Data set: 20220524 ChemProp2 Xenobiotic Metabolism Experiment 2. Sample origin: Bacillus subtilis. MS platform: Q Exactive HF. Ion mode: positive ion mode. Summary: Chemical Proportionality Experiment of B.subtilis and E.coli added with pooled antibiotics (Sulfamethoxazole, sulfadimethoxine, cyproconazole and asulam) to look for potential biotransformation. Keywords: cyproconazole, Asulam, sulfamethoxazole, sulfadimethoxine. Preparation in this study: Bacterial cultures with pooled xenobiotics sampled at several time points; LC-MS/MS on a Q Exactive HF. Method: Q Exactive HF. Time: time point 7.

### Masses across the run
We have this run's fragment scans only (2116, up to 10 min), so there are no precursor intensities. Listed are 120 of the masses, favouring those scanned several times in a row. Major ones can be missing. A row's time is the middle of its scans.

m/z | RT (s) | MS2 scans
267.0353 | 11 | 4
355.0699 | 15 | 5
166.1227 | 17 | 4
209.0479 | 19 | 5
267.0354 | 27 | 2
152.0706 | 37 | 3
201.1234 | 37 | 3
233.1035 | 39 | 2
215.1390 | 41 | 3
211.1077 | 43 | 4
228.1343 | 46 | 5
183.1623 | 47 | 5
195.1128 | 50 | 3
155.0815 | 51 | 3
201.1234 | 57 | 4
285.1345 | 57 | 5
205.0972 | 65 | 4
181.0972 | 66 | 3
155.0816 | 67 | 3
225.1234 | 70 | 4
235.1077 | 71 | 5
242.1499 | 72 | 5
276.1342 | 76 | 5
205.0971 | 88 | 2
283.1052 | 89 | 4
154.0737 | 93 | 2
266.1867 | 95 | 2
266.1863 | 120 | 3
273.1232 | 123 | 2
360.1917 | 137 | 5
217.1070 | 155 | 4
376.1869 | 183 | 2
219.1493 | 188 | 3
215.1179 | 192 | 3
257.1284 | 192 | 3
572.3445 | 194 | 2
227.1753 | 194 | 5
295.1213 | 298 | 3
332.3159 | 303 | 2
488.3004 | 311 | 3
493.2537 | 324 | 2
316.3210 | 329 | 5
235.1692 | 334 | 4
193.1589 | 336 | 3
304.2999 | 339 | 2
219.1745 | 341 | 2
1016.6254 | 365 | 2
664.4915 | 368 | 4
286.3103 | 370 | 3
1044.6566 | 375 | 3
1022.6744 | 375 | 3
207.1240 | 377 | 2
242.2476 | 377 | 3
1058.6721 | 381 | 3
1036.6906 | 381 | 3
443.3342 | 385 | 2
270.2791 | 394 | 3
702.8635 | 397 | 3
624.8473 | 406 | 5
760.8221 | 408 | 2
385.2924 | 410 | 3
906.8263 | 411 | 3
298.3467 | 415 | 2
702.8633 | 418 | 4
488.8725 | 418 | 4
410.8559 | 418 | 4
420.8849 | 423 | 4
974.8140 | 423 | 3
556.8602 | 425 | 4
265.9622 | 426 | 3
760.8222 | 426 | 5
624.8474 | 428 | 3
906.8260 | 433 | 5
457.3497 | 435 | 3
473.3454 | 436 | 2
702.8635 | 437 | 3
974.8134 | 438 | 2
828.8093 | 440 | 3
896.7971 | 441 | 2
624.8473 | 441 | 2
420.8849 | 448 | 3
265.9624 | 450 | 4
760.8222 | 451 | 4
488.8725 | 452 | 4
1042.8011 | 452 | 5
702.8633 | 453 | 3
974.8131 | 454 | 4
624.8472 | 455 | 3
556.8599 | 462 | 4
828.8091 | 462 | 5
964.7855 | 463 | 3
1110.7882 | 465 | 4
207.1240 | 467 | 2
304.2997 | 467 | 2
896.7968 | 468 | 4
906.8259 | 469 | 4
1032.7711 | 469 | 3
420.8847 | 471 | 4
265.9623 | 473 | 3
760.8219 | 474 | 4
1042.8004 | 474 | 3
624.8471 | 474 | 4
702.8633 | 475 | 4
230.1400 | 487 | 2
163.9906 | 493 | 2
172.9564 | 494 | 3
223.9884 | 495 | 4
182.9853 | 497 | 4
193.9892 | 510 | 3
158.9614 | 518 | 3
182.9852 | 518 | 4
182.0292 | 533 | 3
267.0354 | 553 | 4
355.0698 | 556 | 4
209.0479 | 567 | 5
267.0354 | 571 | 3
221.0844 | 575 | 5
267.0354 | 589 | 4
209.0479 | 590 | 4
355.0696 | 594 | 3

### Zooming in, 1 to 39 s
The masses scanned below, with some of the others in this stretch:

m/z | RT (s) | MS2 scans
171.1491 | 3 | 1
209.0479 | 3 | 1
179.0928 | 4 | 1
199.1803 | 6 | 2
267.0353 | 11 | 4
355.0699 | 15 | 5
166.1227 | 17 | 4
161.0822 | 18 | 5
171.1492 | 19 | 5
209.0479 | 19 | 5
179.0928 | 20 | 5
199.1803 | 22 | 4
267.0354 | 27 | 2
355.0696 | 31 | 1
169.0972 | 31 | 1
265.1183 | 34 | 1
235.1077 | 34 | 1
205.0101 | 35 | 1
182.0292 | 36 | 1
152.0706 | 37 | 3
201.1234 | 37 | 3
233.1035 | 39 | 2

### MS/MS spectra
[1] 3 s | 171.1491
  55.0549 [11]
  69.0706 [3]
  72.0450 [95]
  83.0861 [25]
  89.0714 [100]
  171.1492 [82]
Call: Ion C9H19N2O+, likely [M+H]+ of C9H18N2O; structure open. (p = 0.90).
Structure candidates for C9H18N2O [M+H]+, most likely first: 3-Cyclohexyl-1,1-dimethylurea, CN(C)C(=O)NC1CCCCC1 28%; other 72%
Fragment ions: 171.1492 = C9H19N2O+ precursor; 89.0714 = C3H9N2O+ (C6H10 lost); 83.0861 = C6H11+ (C3H8N2O lost); 72.0450 = C3H6NO+ (C6H13N lost); 55.0549 = C4H7+ (C5H12N2O lost)

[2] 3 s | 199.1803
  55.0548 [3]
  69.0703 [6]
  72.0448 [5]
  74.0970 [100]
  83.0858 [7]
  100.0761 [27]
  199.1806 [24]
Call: Ion C11H23N2O+, likely [M+H]+ of C11H22N2O; structure open. (p = 0.96). Likely class: Organic carbonic acids and derivatives.
Structure candidates for C11H22N2O [M+H]+, most likely first: 3-cyclohexyl-1,1-diethylurea, CCN(CC)C(=O)NC1CCCCC1 20%; other 80%
Fragment ions: 199.1806 = C11H23N2O+ precursor; 100.0761 = C5H10NO+ (C6H13N lost); 83.0858 = C6H11+ (C5H12N2O lost); 74.0970 = C4H12N+ (C7H11NO lost); 72.0448 = C3H6NO+ (C8H17N lost); 69.0703 = C5H9+ (C6H14N2O lost)

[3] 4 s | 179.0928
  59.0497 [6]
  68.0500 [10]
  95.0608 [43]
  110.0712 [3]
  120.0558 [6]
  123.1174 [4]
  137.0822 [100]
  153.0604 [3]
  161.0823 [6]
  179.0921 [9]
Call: Composition C8H11N4O+; not identified further. (p = 1.00).
Fragment ions: 179.0921 = C8H11N4O+ precursor; 161.0823 = C8H9N4+ (H2O lost); 137.0822 = C6H9N4+ (C2H2O lost); 120.0558 = C6H6N3+ (C2H5NO lost); 95.0608 = C5H7N2+ (C3H4N2O lost); 68.0500 = C4H6N+ (C4H5N3O lost); 59.0497 = C3H7O+ (C5H4N4 lost)

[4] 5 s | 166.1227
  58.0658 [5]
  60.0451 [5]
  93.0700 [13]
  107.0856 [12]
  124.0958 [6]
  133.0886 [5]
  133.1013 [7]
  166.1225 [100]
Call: Composition C10H16NO+; not identified further. (p = 1.00).
Fragment ions: 166.1225 = C10H16NO+ precursor; 107.0856 = C8H11+ (C2H5NO lost); 93.0700 = C7H9+ (C3H7NO lost); 60.0451 = C2H6NO+ (C8H10 lost); 58.0658 = C3H8N+ (C7H8O lost)

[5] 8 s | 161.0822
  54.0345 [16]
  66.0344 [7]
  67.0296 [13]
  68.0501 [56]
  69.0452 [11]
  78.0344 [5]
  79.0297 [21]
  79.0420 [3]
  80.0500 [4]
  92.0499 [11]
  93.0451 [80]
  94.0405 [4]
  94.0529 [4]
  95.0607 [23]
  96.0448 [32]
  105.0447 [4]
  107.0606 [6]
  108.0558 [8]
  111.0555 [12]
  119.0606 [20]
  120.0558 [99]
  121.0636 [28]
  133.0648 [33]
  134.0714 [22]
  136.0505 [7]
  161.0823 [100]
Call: Composition C8H9N4+; not identified further. (p = 1.00).
Fragment ions: 161.0823 = C8H9N4+ precursor; 134.0714 = C7H8N3+ (HCN lost); 121.0636 = C6H7N3+•; 120.0558 = C6H6N3+ (C2H3N lost); 119.0606 = C7H7N2+ (CH2N2 lost); 108.0558 = C5H6N3+ (C3H3N lost); 107.0606 = C6H7N2+ (C2H2N2 lost); 95.0607 = C5H7N2+ (C3H2N2 lost); 94.0405 = C4H4N3+ (C4H5N lost); 93.0451 = C5H5N2+ (C3H4N2 lost); 92.0499 = C6H6N+ (C2H3N3 lost); 80.0500 = C5H6N+ (C3H3N3 lost); 79.0297 = C4H3N2+ (C4H6N2 lost); 78.0344 = C5H4N+ (C3H5N3 lost); 69.0452 = C3H5N2+ (C5H4N2 lost); 68.0501 = C4H6N+ (C4H3N3 lost); 67.0296 = C3H3N2+ (C5H6N2 lost); 66.0344 = C4H4N+ (C4H5N3 lost); 54.0345 = C3H4N+ (C5H5N3 lost)

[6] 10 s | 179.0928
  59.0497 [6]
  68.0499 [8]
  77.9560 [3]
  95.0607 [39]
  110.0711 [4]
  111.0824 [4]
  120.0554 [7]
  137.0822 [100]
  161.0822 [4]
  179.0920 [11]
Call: Composition C8H11N4O+; not identified further. (p = 1.00).
Fragment ions: 179.0920 = C8H11N4O+ precursor; 161.0822 = C8H9N4+ (H2O lost); 137.0822 = C6H9N4+ (C2H2O lost); 120.0554 = C6H6N3+ (C2H5NO lost); 110.0711 = C5H8N3+ (C3H3NO lost); 95.0607 = C5H7N2+ (C3H4N2O lost); 68.0499 = C4H6N+ (C4H5N3O lost); 59.0497 = C3H7O+ (C5H4N4 lost)

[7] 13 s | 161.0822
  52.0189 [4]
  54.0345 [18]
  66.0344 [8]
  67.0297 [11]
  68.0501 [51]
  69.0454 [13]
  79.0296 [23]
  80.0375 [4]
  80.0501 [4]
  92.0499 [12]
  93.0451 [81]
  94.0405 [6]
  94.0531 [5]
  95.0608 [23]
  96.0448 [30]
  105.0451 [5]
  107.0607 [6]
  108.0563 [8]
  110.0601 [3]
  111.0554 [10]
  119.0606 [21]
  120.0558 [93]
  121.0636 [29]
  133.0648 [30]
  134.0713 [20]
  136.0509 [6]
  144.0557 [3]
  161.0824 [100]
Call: Composition C8H9N4+; not identified further. (p = 1.00).
Fragment ions: 161.0824 = C8H9N4+ precursor; 134.0713 = C7H8N3+ (HCN lost); 121.0636 = C6H7N3+•; 120.0558 = C6H6N3+ (C2H3N lost); 119.0606 = C7H7N2+ (CH2N2 lost); 108.0563 = C5H6N3+ (C3H3N lost); 107.0607 = C6H7N2+ (C2H2N2 lost); 105.0451 = C6H5N2+ (C2H4N2 lost); 95.0608 = C5H7N2+ (C3H2N2 lost); 94.0405 = C4H4N3+ (C4H5N lost); 93.0451 = C5H5N2+ (C3H4N2 lost); 92.0499 = C6H6N+ (C2H3N3 lost); 80.0501 = C5H6N+ (C3H3N3 lost); 79.0296 = C4H3N2+ (C4H6N2 lost); 69.0454 = C3H5N2+ (C5H4N2 lost); 68.0501 = C4H6N+ (C4H3N3 lost); 67.0297 = C3H3N2+ (C5H6N2 lost); 66.0344 = C4H4N+ (C4H5N3 lost); 54.0345 = C3H4N+ (C5H5N3 lost); 52.0189 = C3H2N+ (C5H7N3 lost)

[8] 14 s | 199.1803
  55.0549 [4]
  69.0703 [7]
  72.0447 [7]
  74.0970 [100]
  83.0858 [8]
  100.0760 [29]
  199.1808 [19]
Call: Ion C11H23N2O+, likely [M+H]+ of C11H22N2O; structure open. (p = 0.96).
Structure candidates for C11H22N2O [M+H]+, most likely first: 3-cyclohexyl-1,1-diethylurea, CCN(CC)C(=O)NC1CCCCC1 20%; other 80%
Fragment ions: 199.1808 = C11H23N2O+ precursor; 100.0760 = C5H10NO+ (C6H13N lost); 83.0858 = C6H11+ (C5H12N2O lost); 74.0970 = C4H12N+ (C7H11NO lost); 72.0447 = C3H6NO+ (C8H17N lost); 69.0703 = C5H9+ (C6H14N2O lost)

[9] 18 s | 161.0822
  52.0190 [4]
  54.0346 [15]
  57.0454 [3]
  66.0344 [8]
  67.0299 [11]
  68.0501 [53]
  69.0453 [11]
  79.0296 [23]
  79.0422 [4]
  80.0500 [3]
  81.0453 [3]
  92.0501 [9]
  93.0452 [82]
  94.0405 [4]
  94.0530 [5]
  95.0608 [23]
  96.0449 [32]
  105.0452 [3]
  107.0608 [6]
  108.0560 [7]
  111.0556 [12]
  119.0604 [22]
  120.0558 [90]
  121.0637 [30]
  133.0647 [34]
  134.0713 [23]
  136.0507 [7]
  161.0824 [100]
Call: Composition C8H9N4+; not identified further. (p = 1.00).
Fragment ions: 161.0824 = C8H9N4+ precursor; 134.0713 = C7H8N3+ (HCN lost); 121.0637 = C6H7N3+•; 120.0558 = C6H6N3+ (C2H3N lost); 119.0604 = C7H7N2+ (CH2N2 lost); 108.0560 = C5H6N3+ (C3H3N lost); 107.0608 = C6H7N2+ (C2H2N2 lost); 95.0608 = C5H7N2+ (C3H2N2 lost); 94.0405 = C4H4N3+ (C4H5N lost); 93.0452 = C5H5N2+ (C3H4N2 lost); 92.0501 = C6H6N+ (C2H3N3 lost); 79.0296 = C4H3N2+ (C4H6N2 lost); 69.0453 = C3H5N2+ (C5H4N2 lost); 68.0501 = C4H6N+ (C4H3N3 lost); 67.0299 = C3H3N2+ (C5H6N2 lost); 66.0344 = C4H4N+ (C4H5N3 lost); 54.0346 = C3H4N+ (C5H5N3 lost); 52.0190 = C3H2N+ (C5H7N3 lost)

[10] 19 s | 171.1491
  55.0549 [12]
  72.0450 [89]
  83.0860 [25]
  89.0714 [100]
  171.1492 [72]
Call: Ion C9H19N2O+, likely [M+H]+ of C9H18N2O; structure open. (p = 0.90).
Structure candidates for C9H18N2O [M+H]+, most likely first: 3-Cyclohexyl-1,1-dimethylurea, CN(C)C(=O)NC1CCCCC1 28%; other 72%
Fragment ions: 171.1492 = C9H19N2O+ precursor; 89.0714 = C3H9N2O+ (C6H10 lost); 83.0860 = C6H11+ (C3H8N2O lost); 72.0450 = C3H6NO+ (C6H13N lost); 55.0549 = C4H7+ (C5H12N2O lost)

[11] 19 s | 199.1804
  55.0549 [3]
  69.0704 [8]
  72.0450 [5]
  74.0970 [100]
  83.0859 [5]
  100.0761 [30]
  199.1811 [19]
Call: Ion C11H23N2O+, likely [M+H]+ of C11H22N2O; structure open. (p = 0.96). Likely class: Organic carbonic acids and derivatives.
Structure candidates for C11H22N2O [M+H]+, most likely first: 3-cyclohexyl-1,1-diethylurea, CCN(CC)C(=O)NC1CCCCC1 20%; other 80%
Fragment ions: 199.1811 = C11H23N2O+ precursor; 100.0761 = C5H10NO+ (C6H13N lost); 83.0859 = C6H11+ (C5H12N2O lost); 74.0970 = C4H12N+ (C7H11NO lost); 72.0450 = C3H6NO+ (C8H17N lost); 69.0704 = C5H9+ (C6H14N2O lost)

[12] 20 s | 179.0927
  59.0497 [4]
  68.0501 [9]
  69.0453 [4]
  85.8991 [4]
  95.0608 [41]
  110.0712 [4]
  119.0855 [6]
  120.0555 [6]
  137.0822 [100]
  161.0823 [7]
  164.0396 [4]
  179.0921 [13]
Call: Composition C8H11N4O+; not identified further. (p = 1.00).
Fragment ions: 179.0921 = C8H11N4O+ precursor; 161.0823 = C8H9N4+ (H2O lost); 137.0822 = C6H9N4+ (C2H2O lost); 120.0555 = C6H6N3+ (C2H5NO lost); 110.0712 = C5H8N3+ (C3H3NO lost); 95.0608 = C5H7N2+ (C3H4N2O lost); 69.0453 = C3H5N2+ (C5H6N2O lost); 68.0501 = C4H6N+ (C4H5N3O lost); 59.0497 = C3H7O+ (C5H4N4 lost)

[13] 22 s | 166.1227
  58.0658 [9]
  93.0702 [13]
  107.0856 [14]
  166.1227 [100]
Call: Composition C10H16NO+; not identified further. (p = 1.00).
Fragment ions: 166.1227 = C10H16NO+ precursor; 107.0856 = C8H11+ (C2H5NO lost); 93.0702 = C7H9+ (C3H7NO lost); 58.0658 = C3H8N+ (C7H8O lost)

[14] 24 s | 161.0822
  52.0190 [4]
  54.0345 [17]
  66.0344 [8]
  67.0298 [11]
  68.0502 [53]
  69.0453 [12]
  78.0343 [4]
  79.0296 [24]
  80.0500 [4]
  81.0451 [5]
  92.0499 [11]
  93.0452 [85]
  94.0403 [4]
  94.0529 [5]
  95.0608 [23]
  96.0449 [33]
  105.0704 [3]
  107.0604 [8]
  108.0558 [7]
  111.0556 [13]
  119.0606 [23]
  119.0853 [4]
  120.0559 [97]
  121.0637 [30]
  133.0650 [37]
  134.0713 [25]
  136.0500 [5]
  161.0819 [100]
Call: Composition C8H9N4+; not identified further. (p = 1.00).
Fragment ions: 161.0819 = C8H9N4+ precursor; 134.0713 = C7H8N3+ (HCN lost); 121.0637 = C6H7N3+•; 120.0559 = C6H6N3+ (C2H3N lost); 119.0606 = C7H7N2+ (CH2N2 lost); 108.0558 = C5H6N3+ (C3H3N lost); 107.0604 = C6H7N2+ (C2H2N2 lost); 95.0608 = C5H7N2+ (C3H2N2 lost); 94.0403 = C4H4N3+ (C4H5N lost); 93.0452 = C5H5N2+ (C3H4N2 lost); 92.0499 = C6H6N+ (C2H3N3 lost); 81.0451 = C4H5N2+ (C4H4N2 lost); 79.0296 = C4H3N2+ (C4H6N2 lost); 78.0343 = C5H4N+ (C3H5N3 lost); 69.0453 = C3H5N2+ (C5H4N2 lost); 68.0502 = C4H6N+ (C4H3N3 lost); 67.0298 = C3H3N2+ (C5H6N2 lost); 66.0344 = C4H4N+ (C4H5N3 lost); 54.0345 = C3H4N+ (C5H5N3 lost)

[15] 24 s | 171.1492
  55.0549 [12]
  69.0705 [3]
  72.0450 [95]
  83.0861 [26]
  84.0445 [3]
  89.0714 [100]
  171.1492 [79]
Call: Ion C9H19N2O+, likely [M+H]+ of C9H18N2O; structure open. (p = 0.90).
Structure candidates for C9H18N2O [M+H]+, most likely first: 3-Cyclohexyl-1,1-dimethylurea, CN(C)C(=O)NC1CCCCC1 28%; other 72%
Fragment ions: 171.1492 = C9H19N2O+ precursor; 89.0714 = C3H9N2O+ (C6H10 lost); 83.0861 = C6H11+ (C3H8N2O lost); 72.0450 = C3H6NO+ (C6H13N lost); 55.0549 = C4H7+ (C5H12N2O lost)

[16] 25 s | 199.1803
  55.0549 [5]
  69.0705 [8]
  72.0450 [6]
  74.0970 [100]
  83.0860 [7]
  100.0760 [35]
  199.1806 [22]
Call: Ion C11H23N2O+, likely [M+H]+ of C11H22N2O; structure open. (p = 0.96). Likely class: Organic carbonic acids and derivatives.
Structure candidates for C11H22N2O [M+H]+, most likely first: 3-cyclohexyl-1,1-diethylurea, CCN(CC)C(=O)NC1CCCCC1 20%; other 80%
Fragment ions: 199.1806 = C11H23N2O+ precursor; 100.0760 = C5H10NO+ (C6H13N lost); 83.0860 = C6H11+ (C5H12N2O lost); 74.0970 = C4H12N+ (C7H11NO lost); 72.0450 = C3H6NO+ (C8H17N lost); 69.0705 = C5H9+ (C6H14N2O lost); 55.0549 = C4H7+ (C7H16N2O lost)

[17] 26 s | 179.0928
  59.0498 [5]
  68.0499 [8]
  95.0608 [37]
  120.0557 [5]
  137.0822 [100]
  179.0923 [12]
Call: Ion C8H11N4O+, likely [M+H]+ of C8H10N4O; structure open. (p = 0.91).
Fragment ions: 179.0923 = C8H11N4O+ precursor; 137.0822 = C6H9N4+ (C2H2O lost); 120.0557 = C6H6N3+ (C2H5NO lost); 95.0608 = C5H7N2+ (C3H4N2O lost); 68.0499 = C4H6N+ (C4H5N3O lost); 59.0498 = C3H7O+ (C5H4N4 lost)

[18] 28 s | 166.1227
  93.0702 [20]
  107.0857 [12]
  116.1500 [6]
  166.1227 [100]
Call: Composition C10H16NO+; not identified further. (p = 0.99).
Fragment ions: 166.1227 = C10H16NO+ precursor; 107.0857 = C8H11+ (C2H5NO lost); 93.0702 = C7H9+ (C3H7NO lost)

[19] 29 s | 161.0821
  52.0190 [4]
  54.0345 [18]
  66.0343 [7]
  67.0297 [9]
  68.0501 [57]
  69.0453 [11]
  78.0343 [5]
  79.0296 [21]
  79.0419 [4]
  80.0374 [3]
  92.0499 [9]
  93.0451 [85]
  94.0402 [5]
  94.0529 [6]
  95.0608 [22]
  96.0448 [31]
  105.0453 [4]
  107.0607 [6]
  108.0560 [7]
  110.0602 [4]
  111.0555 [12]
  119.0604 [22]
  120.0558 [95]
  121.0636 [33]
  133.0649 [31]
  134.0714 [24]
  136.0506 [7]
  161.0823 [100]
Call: Composition C8H9N4+; not identified further. (p = 1.00).
Fragment ions: 161.0823 = C8H9N4+ precursor; 134.0714 = C7H8N3+ (HCN lost); 121.0636 = C6H7N3+•; 120.0558 = C6H6N3+ (C2H3N lost); 119.0604 = C7H7N2+ (CH2N2 lost); 108.0560 = C5H6N3+ (C3H3N lost); 107.0607 = C6H7N2+ (C2H2N2 lost); 105.0453 = C6H5N2+ (C2H4N2 lost); 95.0608 = C5H7N2+ (C3H2N2 lost); 94.0402 = C4H4N3+ (C4H5N lost); 93.0451 = C5H5N2+ (C3H4N2 lost); 92.0499 = C6H6N+ (C2H3N3 lost); 79.0296 = C4H3N2+ (C4H6N2 lost); 78.0343 = C5H4N+ (C3H5N3 lost); 69.0453 = C3H5N2+ (C5H4N2 lost); 68.0501 = C4H6N+ (C4H3N3 lost); 67.0297 = C3H3N2+ (C5H6N2 lost); 66.0343 = C4H4N+ (C4H5N3 lost); 54.0345 = C3H4N+ (C5H5N3 lost)

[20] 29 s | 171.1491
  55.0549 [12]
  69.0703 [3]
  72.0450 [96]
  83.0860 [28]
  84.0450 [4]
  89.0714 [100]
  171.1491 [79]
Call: Ion C9H19N2O+, likely [M+H]+ of C9H18N2O; structure open. (p = 0.90).
Structure candidates for C9H18N2O [M+H]+, most likely first: 3-Cyclohexyl-1,1-dimethylurea, CN(C)C(=O)NC1CCCCC1 28%; other 72%
Fragment ions: 171.1491 = C9H19N2O+ precursor; 89.0714 = C3H9N2O+ (C6H10 lost); 84.0450 = C4H6NO+ (C5H13N lost); 83.0860 = C6H11+ (C3H8N2O lost); 72.0450 = C3H6NO+ (C6H13N lost); 55.0549 = C4H7+ (C5H12N2O lost)

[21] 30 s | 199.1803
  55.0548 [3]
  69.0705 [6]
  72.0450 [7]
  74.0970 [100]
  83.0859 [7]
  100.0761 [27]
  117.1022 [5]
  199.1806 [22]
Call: Ion C11H23N2O+, likely [M+H]+ of C11H22N2O; structure open. (p = 0.96).
Structure candidates for C11H22N2O [M+H]+, most likely first: 3-cyclohexyl-1,1-diethylurea, CCN(CC)C(=O)NC1CCCCC1 20%; other 80%
Fragment ions: 199.1806 = C11H23N2O+ precursor; 117.1022 = C5H13N2O+ (C6H10 lost); 100.0761 = C5H10NO+ (C6H13N lost); 83.0859 = C6H11+ (C5H12N2O lost); 74.0970 = C4H12N+ (C7H11NO lost); 72.0450 = C3H6NO+ (C8H17N lost); 69.0705 = C5H9+ (C6H14N2O lost)

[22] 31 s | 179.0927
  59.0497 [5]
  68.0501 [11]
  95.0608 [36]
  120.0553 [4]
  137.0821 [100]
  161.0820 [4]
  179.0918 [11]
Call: Composition C8H11N4O+; not identified further. (p = 1.00).
Fragment ions: 179.0918 = C8H11N4O+ precursor; 161.0820 = C8H9N4+ (H2O lost); 137.0821 = C6H9N4+ (C2H2O lost); 120.0553 = C6H6N3+ (C2H5NO lost); 95.0608 = C5H7N2+ (C3H4N2O lost); 68.0501 = C4H6N+ (C4H5N3O lost); 59.0497 = C3H7O+ (C5H4N4 lost)

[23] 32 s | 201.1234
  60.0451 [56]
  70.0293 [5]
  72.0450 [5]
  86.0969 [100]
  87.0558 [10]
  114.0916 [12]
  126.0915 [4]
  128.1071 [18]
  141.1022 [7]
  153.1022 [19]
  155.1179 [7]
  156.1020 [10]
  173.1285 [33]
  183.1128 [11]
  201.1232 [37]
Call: Ion C9H17N2O3+, likely [M+H]+ of C9H16N2O3; structure open. (p = 0.90).
Fragment ions: 201.1232 = C9H17N2O3+ precursor; 183.1128 = C9H15N2O2+ (H2O lost); 173.1285 = C8H17N2O2+ (CO lost); 156.1020 = C8H14NO2+ (CH3NO lost); 155.1179 = C8H15N2O+ (CH2O2 lost); 153.1022 = C8H13N2O+ (CH4O2 lost); 141.1022 = C7H13N2O+ (C2H4O2 lost); 128.1071 = C7H14NO+ (C2H3NO2 lost); 126.0915 = C7H12NO+ (C2H5NO2 lost); 114.0916 = C6H12NO+ (C3H5NO2 lost); 87.0558 = C3H7N2O+ (C6H10O2 lost); 86.0969 = C5H12N+ (C4H5NO3 lost); 72.0450 = C3H6NO+ (C6H11NO2 lost); 70.0293 = C3H4NO+ (C6H13NO2 lost); 60.0451 = C2H6NO+ (C7H11NO2 lost)

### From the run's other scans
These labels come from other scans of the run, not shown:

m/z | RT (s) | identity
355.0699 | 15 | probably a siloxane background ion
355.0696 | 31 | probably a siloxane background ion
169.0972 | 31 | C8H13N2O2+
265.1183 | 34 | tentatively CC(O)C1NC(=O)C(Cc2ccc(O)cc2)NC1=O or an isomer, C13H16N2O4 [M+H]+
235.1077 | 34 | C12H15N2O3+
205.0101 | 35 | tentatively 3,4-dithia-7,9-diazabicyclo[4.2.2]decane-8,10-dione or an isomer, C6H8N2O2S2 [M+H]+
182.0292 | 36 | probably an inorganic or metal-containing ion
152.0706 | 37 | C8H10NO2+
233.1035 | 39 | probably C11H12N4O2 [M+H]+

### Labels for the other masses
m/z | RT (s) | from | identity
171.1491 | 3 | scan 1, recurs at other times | probably C9H18N2O [M+H]+ (perhaps background, or a peak's tail)
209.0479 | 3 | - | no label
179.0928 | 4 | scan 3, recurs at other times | C8H11N4O+ (perhaps background, or a peak's tail)
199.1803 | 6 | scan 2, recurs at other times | probably C11H22N2O [M+H]+ (perhaps background, or a peak's tail)
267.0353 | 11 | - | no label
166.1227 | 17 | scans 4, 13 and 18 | C10H16NO+
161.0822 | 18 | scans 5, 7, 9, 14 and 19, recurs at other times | C8H9N4+ (perhaps background, or a peak's tail)
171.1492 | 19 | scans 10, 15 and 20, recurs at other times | probably C9H18N2O [M+H]+ (perhaps background, or a peak's tail)
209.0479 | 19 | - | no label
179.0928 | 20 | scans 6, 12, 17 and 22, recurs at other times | probably C8H10N4O [M+H]+ (perhaps background, or a peak's tail)
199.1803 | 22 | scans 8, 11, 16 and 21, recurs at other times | probably C11H22N2O [M+H]+ (perhaps background, or a peak's tail)
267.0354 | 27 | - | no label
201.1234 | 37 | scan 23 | probably C9H16N2O3 [M+H]+